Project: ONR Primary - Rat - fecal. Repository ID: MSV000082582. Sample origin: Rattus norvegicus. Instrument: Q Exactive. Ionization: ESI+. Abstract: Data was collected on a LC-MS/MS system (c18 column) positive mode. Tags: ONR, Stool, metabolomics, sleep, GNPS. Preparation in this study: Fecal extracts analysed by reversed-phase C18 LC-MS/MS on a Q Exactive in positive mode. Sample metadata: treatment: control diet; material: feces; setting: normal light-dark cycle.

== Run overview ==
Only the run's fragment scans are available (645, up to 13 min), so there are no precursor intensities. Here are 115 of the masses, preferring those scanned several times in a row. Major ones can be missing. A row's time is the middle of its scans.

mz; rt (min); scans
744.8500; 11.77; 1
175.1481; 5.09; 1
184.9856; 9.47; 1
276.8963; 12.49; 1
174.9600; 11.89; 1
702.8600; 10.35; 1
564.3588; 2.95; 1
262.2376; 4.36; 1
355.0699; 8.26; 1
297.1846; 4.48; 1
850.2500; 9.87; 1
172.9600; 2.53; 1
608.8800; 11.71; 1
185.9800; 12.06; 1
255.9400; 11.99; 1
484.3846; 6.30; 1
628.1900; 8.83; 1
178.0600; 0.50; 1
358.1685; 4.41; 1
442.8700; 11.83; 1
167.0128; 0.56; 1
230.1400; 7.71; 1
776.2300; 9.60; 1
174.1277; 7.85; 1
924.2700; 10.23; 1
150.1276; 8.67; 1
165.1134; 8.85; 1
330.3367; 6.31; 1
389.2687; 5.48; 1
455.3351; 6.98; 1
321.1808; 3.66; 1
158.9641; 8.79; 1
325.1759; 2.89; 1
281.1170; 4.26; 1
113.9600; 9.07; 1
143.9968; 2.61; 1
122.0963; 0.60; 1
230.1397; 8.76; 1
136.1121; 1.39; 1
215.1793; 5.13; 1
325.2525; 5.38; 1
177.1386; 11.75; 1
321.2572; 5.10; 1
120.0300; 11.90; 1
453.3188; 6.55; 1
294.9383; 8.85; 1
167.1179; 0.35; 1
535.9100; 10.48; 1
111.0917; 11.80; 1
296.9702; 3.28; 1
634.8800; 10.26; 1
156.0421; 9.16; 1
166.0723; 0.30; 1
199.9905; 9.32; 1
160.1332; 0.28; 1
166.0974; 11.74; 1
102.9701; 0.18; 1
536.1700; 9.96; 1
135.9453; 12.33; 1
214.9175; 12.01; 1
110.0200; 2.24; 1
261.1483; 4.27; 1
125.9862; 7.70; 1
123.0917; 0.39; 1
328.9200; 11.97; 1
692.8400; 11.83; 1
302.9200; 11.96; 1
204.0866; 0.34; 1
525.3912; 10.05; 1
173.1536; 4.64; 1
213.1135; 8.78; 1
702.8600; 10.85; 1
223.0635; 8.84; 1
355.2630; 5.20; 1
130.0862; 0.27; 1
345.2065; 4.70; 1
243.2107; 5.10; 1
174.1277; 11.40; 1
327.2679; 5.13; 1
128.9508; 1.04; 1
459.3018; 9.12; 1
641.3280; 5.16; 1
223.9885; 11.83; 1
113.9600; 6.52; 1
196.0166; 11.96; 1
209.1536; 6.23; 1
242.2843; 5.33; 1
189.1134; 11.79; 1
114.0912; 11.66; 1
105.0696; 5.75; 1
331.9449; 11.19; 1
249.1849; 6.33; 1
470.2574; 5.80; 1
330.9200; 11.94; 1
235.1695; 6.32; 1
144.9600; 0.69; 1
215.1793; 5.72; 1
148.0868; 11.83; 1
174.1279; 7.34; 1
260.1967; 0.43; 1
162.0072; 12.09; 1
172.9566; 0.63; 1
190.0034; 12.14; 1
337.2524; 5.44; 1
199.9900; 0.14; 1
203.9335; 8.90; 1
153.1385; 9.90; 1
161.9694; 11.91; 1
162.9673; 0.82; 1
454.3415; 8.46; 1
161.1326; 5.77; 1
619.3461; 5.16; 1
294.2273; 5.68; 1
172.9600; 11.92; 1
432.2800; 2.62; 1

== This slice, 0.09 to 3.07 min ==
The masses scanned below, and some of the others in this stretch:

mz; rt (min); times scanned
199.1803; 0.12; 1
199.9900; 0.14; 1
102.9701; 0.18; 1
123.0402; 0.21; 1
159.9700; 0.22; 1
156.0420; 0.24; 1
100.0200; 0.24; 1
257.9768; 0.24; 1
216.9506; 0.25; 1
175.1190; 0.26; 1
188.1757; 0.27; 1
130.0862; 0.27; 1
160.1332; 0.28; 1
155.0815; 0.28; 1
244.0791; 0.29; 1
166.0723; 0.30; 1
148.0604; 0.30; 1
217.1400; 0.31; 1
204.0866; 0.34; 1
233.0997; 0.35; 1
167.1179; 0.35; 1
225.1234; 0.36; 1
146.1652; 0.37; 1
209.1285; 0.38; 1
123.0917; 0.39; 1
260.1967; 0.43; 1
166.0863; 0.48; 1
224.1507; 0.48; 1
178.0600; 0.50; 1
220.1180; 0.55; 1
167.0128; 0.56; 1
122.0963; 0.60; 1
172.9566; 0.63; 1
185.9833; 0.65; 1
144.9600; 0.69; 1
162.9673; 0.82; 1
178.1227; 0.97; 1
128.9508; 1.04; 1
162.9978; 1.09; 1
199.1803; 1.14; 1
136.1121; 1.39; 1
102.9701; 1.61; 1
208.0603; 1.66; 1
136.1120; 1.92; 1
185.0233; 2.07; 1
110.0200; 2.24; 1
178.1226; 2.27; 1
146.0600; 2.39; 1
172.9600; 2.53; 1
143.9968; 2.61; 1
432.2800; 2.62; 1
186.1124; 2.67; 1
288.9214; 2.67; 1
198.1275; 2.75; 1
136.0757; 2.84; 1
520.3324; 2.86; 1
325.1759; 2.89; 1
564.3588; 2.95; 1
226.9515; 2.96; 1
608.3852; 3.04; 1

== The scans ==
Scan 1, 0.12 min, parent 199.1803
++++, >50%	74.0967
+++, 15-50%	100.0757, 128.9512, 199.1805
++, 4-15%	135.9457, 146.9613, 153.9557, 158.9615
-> C11H23N2O+; most likely C11H22N2O as [M+H]+. No structure assigned. (p = 0.98). Class: Organic carbonic acids and derivatives.
Fragment ions: 199.1805 C11H23N2O+ (precursor); 100.0757 C5H10NO+ loss of C6H13N; 74.0967 C4H12N+ loss of C7H11NO
Possible structures for C11H22N2O [M+H]+ (probability): 3-cyclohexyl-1,1-diethylurea, CCN(CC)C(=O)NC1CCCCC1: 0.18; something else: 0.82

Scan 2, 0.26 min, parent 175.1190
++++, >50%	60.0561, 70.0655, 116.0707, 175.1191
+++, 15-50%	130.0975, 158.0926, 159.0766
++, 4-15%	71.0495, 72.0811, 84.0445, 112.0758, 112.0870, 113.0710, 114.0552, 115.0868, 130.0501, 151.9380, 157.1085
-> [M+H]+ of C6H14N4O2. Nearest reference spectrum Arginine, N=C(N)NCCCC(N)C(=O)O; the fit is partial, so an isomer is as likely.
Fragment ions: 175.1191 C6H15N4O2+ (precursor); 158.0926 C6H12N3O2+ loss of NH3; 157.1085 C6H13N4O+ loss of H2O; 130.0975 C5H12N3O+ loss of CH3NO; 116.0707 C5H10NO2+ loss of CH5N3; 115.0868 C5H11N2O+ loss of CH4N2O; 113.0710 C5H9N2O+ loss of CH6N2O; 112.0870 C5H10N3+ loss of CH5NO2; 72.0811 C4H10N+ loss of C2H5N3O2; 71.0495 C4H7O+ loss of C2H8N4O; 70.0655 C4H8N+ loss of C2H7N3O2

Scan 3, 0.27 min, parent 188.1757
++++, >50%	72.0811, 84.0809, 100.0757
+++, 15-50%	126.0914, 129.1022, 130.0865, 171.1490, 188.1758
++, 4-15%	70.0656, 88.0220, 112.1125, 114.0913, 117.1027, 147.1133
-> [M+H]+, C9H21N3O, CC(=O)NCCCNCCCCN, N1-Acetylspermidine [level 2].
Fragment ions: 188.1758 C9H22N3O+ (precursor); 171.1490 C9H19N2O+ loss of NH3; 129.1022 C6H13N2O+ (piece *CNCCCNC(C)=O); 117.1027 C5H13N2O+ (piece *NCCCNC(C)=O); 114.0913 C6H12NO+ loss of C3H10N2; 112.1125 C7H14N+ loss of C2H8N2O; 100.0757 C5H10NO+ (piece *CCCNC(C)=O); 84.0809 C5H10N+ loss of C4H12N2O; 72.0811 C4H10N+ (piece *CCCCN); 70.0656 C4H8N+ loss of C5H14N2O

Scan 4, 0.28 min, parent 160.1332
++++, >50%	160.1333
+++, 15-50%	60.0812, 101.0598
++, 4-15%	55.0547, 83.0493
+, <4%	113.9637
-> Ion formula C8H18NO2+; adduct and structure open. (p = 1.00).
Fragment ions: 160.1333 C8H18NO2+ (precursor); 101.0598 C5H9O2+ loss of C3H9N; 83.0493 C5H7O+; 60.0812 C3H10N+ loss of C5H8O2; 55.0547 C4H7+ loss of C4H11NO2

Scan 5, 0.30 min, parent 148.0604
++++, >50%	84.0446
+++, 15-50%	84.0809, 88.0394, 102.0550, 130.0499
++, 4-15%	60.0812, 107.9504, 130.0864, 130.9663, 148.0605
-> Tentative: glutamic acid (C5H9NO4, [M+H]+), NC(CCC(=O)O)C(=O)O, or a close isomer.
Fragment ions: 148.0605 C5H10NO4+ (precursor); 130.0499 C5H8NO3+ loss of H2O; 102.0550 C4H8NO2+ loss of CH2O2; 88.0394 C3H6NO2+ loss of C2H4O2; 84.0446 C4H6NO+ loss of CH2O2 + H2O

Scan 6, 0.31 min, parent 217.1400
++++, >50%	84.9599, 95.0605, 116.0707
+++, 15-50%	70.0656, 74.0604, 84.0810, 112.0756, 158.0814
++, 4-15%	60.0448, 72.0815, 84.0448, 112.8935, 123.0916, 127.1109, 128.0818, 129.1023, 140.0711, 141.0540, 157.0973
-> No confident match or formula.

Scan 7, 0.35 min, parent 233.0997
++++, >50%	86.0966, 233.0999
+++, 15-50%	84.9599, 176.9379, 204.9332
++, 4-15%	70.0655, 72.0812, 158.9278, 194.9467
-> Unknown.

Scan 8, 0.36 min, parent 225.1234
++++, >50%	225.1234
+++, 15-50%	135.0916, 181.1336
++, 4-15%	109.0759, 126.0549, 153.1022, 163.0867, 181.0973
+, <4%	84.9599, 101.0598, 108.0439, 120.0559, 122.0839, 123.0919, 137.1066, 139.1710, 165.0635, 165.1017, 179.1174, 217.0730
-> Ion formula C11H17N2O3+; adduct and structure open. (p = 0.98).
Fragment ions: 225.1234 C11H17N2O3+ (precursor); 181.1336 C10H17N2O+ loss of CO2; 181.0973 C9H13N2O2+ loss of C2H4O; 179.1174 C10H15N2O+ loss of CH2O2; 165.1017 C9H13N2O+ loss of C2H4O2; 163.0867 C9H11N2O+ loss of C2H6O2; 153.1022 C8H13N2O+ loss of C3H4O2; 137.1066 C8H13N2+ loss of C3H4O3; 135.0916 C8H11N2+ loss of C3H6O3; 126.0549 C6H8NO2+ loss of C5H9NO; 123.0919 C7H11N2+ loss of C4H6O3; 109.0759 C6H9N2+ loss of C5H8O3; 108.0439 C6H6NO+ loss of C5H11NO2; 101.0598 C5H9O2+ loss of C6H8N2O

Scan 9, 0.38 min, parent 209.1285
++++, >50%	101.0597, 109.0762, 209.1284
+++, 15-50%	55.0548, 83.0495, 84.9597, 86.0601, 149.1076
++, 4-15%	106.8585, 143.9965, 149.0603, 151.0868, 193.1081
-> Ion formula C11H17N2O2+; adduct and structure open. (p = 0.99).
Fragment ions: 209.1284 C11H17N2O2+ (precursor); 151.0868 C8H11N2O+ loss of C3H6O; 149.1076 C9H13N2+ loss of C2H4O2; 149.0603 C9H9O2+ loss of C2H8N2; 109.0762 C6H9N2+ loss of C5H8O2; 101.0597 C5H9O2+ loss of C6H8N2; 86.0601 C4H8NO+ loss of C7H9NO; 83.0495 C5H7O+ loss of C6H10N2O; 55.0548 C4H7+ loss of C7H10N2O2
Possible structures for C11H17N2O2 [M]+ (probability): Cc1cc[n+](CCCCC(=O)O)c(N)c1 (in silico): 0.09; Cc1ccc(N)[n+](CCCCC(=O)O)c1 (in silico): 0.05; Cc1ccc[n+](CCCCC(=O)O)c1N (in silico): 0.04; something else: 0.82

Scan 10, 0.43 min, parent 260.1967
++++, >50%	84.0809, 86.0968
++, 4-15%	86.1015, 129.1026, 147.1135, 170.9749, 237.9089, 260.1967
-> [M+H]+ of C12H25N3O3: H-Lys-Leu-OH, CC(C)CC(NC(=O)C(N)CCCCN)C(=O)O, or an isomer much like it. (p = 0.91).
Fragment ions: 260.1967 C12H26N3O3+ (precursor); 147.1135 C6H15N2O2+ loss of C6H11NO; 129.1026 C6H13N2O+ loss of C6H13NO2; 86.0968 C5H12N+ loss of C7H14N2O3; 84.0809 C5H10N+ loss of C7H16N2O3
Possible structures for C12H25N3O3 [M+H]+ (probability): H-Lys-Leu-OH, CC(C)CC(NC(=O)C(N)CCCCN)C(=O)O: 0.38; Lysyl-Isoleucine, CCC(C)C(NC(=O)C(N)CCCCN)C(=O)O: 0.04; something else: 0.58

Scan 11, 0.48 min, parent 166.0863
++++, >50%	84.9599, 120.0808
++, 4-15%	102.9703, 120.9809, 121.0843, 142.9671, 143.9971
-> C9H12NO2+; most likely C9H11NO2 as [M+H]+. No structure assigned. Much of the strong signal is not assigned to this ion.

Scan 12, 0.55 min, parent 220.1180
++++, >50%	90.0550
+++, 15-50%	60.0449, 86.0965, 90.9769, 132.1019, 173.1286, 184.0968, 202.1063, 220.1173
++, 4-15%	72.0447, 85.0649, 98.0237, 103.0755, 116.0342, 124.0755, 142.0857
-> Level 3: C9H17NO5 | [M+H]+ | pantothenic acid or isomer | CC(C)(CO)C(O)C(=O)NCCC(=O)O.
Fragment ions: 220.1173 C9H18NO5+ (precursor); 184.0968 C9H14NO3+ loss of 2 H2O; 142.0857 C7H12NO2+ loss of C2H6O3; 124.0755 C7H10NO+; 116.0342 C4H6NO3+ loss of C5H12O2; 103.0755 C5H11O2+ loss of C4H7NO3; 98.0237 C4H4NO2+; 90.0550 C3H8NO2+ loss of C6H10O3; 86.0965 C5H12N+ loss of C4H6O5; 85.0649 C5H9O+ loss of C4H9NO4; 72.0447 C3H6NO+ loss of C6H12O4

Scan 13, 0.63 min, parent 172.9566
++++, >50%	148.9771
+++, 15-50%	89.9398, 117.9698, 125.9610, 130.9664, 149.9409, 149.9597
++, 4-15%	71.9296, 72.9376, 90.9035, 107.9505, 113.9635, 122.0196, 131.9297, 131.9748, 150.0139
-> Reads as inorganic or metal-containing ion. (p = 0.80)

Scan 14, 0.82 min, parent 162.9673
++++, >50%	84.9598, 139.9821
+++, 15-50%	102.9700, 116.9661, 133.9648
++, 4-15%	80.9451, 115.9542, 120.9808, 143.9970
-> Reads as inorganic or metal-containing ion. (p = 0.80)

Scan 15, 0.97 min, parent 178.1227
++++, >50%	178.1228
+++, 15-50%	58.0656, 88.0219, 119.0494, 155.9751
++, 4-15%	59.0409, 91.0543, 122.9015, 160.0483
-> Ion formula C11H16NO+; adduct and structure open. (p = 1.00).
Fragment ions: 178.1228 C11H16NO+ (precursor); 119.0494 C8H7O+ loss of C3H9N; 91.0543 C7H7+ loss of C4H9NO; 58.0656 C3H8N+ loss of C8H8O
Possible structures for C11H16NO [M]+ (probability): trimethyl(phenacyl)azanium, C[N+](C)(C)CC(=O)c1ccccc1: 0.23; (3-formylphenyl)methyl-trimethylazanium, C[N+](C)(C)Cc1cccc(C=O)c1: 0.18; (2-formylphenyl)methyl-trimethylazanium, C[N+](C)(C)Cc1ccccc1C=O: 0.17; (4-formylphenyl)methyl-trimethylazanium, C[N+](C)(C)Cc1ccc(C=O)cc1: 0.04; something else: 0.38

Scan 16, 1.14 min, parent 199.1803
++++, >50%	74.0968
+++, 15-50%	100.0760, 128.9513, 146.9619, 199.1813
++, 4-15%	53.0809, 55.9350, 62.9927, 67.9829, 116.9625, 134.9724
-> C11H23N2O+; most likely C11H22N2O as [M+H]+. No structure assigned. (p = 0.97). Class: Organic carbonic acids and derivatives.
Fragment ions: 199.1813 C11H23N2O+ (precursor); 100.0760 C5H10NO+ loss of C6H13N; 74.0968 C4H12N+ loss of C7H11NO
Possible structures for C11H22N2O [M+H]+ (probability): 3-cyclohexyl-1,1-diethylurea, CCN(CC)C(=O)NC1CCCCC1: 0.18; something else: 0.82

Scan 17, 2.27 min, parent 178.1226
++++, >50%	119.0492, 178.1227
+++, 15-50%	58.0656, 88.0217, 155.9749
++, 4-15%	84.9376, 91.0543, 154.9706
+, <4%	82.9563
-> Ion formula C11H16NO+; adduct and structure open. (p = 1.00).
Fragment ions: 178.1227 C11H16NO+ (precursor); 119.0492 C8H7O+ loss of C3H9N; 91.0543 C7H7+ loss of C4H9NO; 58.0656 C3H8N+ loss of C8H8O
Possible structures for C11H16NO [M]+ (probability): trimethyl(phenacyl)azanium, C[N+](C)(C)CC(=O)c1ccccc1: 0.23; (3-formylphenyl)methyl-trimethylazanium, C[N+](C)(C)Cc1cccc(C=O)c1: 0.18; (2-formylphenyl)methyl-trimethylazanium, C[N+](C)(C)Cc1ccccc1C=O: 0.17; (4-formylphenyl)methyl-trimethylazanium, C[N+](C)(C)Cc1ccc(C=O)cc1: 0.04; something else: 0.38

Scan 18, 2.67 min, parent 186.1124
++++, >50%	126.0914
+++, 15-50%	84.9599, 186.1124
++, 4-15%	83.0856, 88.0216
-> C9H16NO3+; most likely C9H15NO3 as [M+H]+. No structure assigned. (p = 0.92).
Fragment ions: 186.1124 C9H16NO3+ (precursor); 126.0914 C7H12NO+ loss of C2H4O2; 83.0856 C6H11+ loss of C3H5NO3

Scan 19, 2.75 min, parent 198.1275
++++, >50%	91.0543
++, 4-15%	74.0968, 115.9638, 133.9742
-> Ion formula C14H16N+; adduct and structure open. (p = 1.00). Class: Benzene and substituted derivatives.
Fragment ions: 91.0543 C7H7+ loss of C7H9N

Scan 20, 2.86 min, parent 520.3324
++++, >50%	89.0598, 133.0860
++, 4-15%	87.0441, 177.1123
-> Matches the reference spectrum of undecaethylene glycol. Formula C22H46O12, ion [M+NH4]+, structure OCCOCCOCCOCCOCCOCCOCCOCCOCCOCCOCCO.
Fragment ions: 177.1123 C8H17O4+ (piece *CCOCCOCCOCCO); 133.0860 C6H13O3+ (piece *CCOCCOCCO); 89.0598 C4H9O2+ (piece *CCOCCO); 87.0441 C4H7O2+

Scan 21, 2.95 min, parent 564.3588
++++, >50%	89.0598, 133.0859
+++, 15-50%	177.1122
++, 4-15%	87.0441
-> C24H50O13, seen as [M+NH4]+. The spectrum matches dodecaethylene glycol, C(COCCOCCOCCOCCOCCOCCO)OCCOCCOCCOCCOCCO (MSI level 2).
Fragment ions: 177.1122 C8H17O4+ (piece *CCOCCOCCOCCO); 133.0859 C6H13O3+ (piece *CCOCCOCCO); 89.0598 C4H9O2+ (piece *CCOCCO); 87.0441 C4H7O2+

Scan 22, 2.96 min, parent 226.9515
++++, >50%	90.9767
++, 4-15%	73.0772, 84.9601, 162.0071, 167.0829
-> Reads as salt cluster ion. (p = 0.65)

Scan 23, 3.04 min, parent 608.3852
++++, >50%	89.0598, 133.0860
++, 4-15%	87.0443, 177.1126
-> HO-PEG13-OH, OCCOCCOCCOCCOCCOCCOCCOCCOCCOCCOCCOCCOCCO; C26H54O14, [M+NH4]+. No standard was run. (p = 0.97).
Fragment ions: 177.1126 C8H17O4+ (piece *CCOCCOCCOCCO); 133.0860 C6H13O3+ (piece *CCOCCOCCO); 89.0598 C4H9O2+ (piece *CCOCCO); 87.0443 C4H7O2+
Possible structures for C26H54O14 [M+NH4]+ (probability): HO-PEG13-OH, OCCOCCOCCOCCOCCOCCOCCOCCOCCOCCOCCOCCOCCO: 0.97; something else: 0.03

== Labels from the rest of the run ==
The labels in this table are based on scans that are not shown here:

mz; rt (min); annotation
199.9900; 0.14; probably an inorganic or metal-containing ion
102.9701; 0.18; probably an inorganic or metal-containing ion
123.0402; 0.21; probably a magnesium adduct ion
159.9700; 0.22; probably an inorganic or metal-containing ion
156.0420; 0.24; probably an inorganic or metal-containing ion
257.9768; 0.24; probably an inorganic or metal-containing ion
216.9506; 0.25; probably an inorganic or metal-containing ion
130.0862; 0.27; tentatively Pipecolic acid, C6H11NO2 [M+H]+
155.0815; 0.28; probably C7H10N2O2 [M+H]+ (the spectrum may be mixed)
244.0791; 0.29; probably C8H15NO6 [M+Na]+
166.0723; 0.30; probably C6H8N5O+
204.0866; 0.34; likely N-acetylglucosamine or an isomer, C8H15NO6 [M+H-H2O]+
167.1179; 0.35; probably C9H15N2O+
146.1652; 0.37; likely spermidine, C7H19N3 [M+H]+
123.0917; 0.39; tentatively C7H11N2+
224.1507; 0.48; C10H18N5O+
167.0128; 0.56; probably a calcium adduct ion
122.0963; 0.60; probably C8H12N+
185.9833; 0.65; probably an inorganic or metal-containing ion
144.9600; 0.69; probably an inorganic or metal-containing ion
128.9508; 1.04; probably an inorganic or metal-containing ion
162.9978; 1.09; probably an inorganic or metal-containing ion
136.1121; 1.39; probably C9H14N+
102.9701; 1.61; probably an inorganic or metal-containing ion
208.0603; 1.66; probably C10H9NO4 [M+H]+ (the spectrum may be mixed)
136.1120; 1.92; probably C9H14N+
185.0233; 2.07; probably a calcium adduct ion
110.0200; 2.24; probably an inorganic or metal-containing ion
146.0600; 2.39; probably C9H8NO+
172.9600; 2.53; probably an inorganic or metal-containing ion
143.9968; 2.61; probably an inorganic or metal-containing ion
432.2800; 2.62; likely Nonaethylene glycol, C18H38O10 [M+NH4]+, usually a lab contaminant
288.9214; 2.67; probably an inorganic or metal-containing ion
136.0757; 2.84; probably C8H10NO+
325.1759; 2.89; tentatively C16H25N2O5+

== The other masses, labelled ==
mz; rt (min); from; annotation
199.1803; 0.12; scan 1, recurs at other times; probably C11H22N2O [M+H]+ (perhaps background, or a peak's tail)
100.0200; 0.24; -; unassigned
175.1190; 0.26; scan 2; tentatively Arginine or an isomer, C6H14N4O2 [M+H]+
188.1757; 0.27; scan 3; putatively N1-Acetylspermidine, C9H21N3O [M+H]+
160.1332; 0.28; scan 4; C8H18NO2+
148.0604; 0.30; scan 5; tentatively glutamic acid or an isomer, C5H9NO4 [M+H]+
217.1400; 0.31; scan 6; unassigned
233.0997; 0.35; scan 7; unassigned
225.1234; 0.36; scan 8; C11H17N2O3+
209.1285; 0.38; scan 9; C11H17N2O2+
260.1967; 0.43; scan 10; H-Lys-Leu-OH or an isomer, C12H25N3O3 [M+H]+
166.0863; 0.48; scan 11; probably C9H11NO2 [M+H]+ (the spectrum may be mixed)
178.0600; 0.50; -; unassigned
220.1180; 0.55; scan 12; tentatively pantothenic acid or an isomer, C9H17NO5 [M+H]+
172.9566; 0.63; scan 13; probably an inorganic or metal-containing ion
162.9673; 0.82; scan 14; probably an inorganic or metal-containing ion
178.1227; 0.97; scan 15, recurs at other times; C11H16NO+ (perhaps background, or a peak's tail)
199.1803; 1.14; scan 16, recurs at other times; probably C11H22N2O [M+H]+ (perhaps background, or a peak's tail)
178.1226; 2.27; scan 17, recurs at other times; C11H16NO+ (perhaps background, or a peak's tail)
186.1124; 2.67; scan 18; probably C9H15NO3 [M+H]+
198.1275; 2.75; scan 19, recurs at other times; C14H16N+ (perhaps background, or a peak's tail)
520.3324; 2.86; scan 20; putatively undecaethylene glycol, C22H46O12 [M+NH4]+, usually a lab contaminant
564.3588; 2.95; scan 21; putatively dodecaethylene glycol, C24H50O13 [M+NH4]+, usually a lab contaminant
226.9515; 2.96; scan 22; probably a salt cluster ion
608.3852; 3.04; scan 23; HO-PEG13-OH, C26H54O14 [M+NH4]+, usually a lab contaminant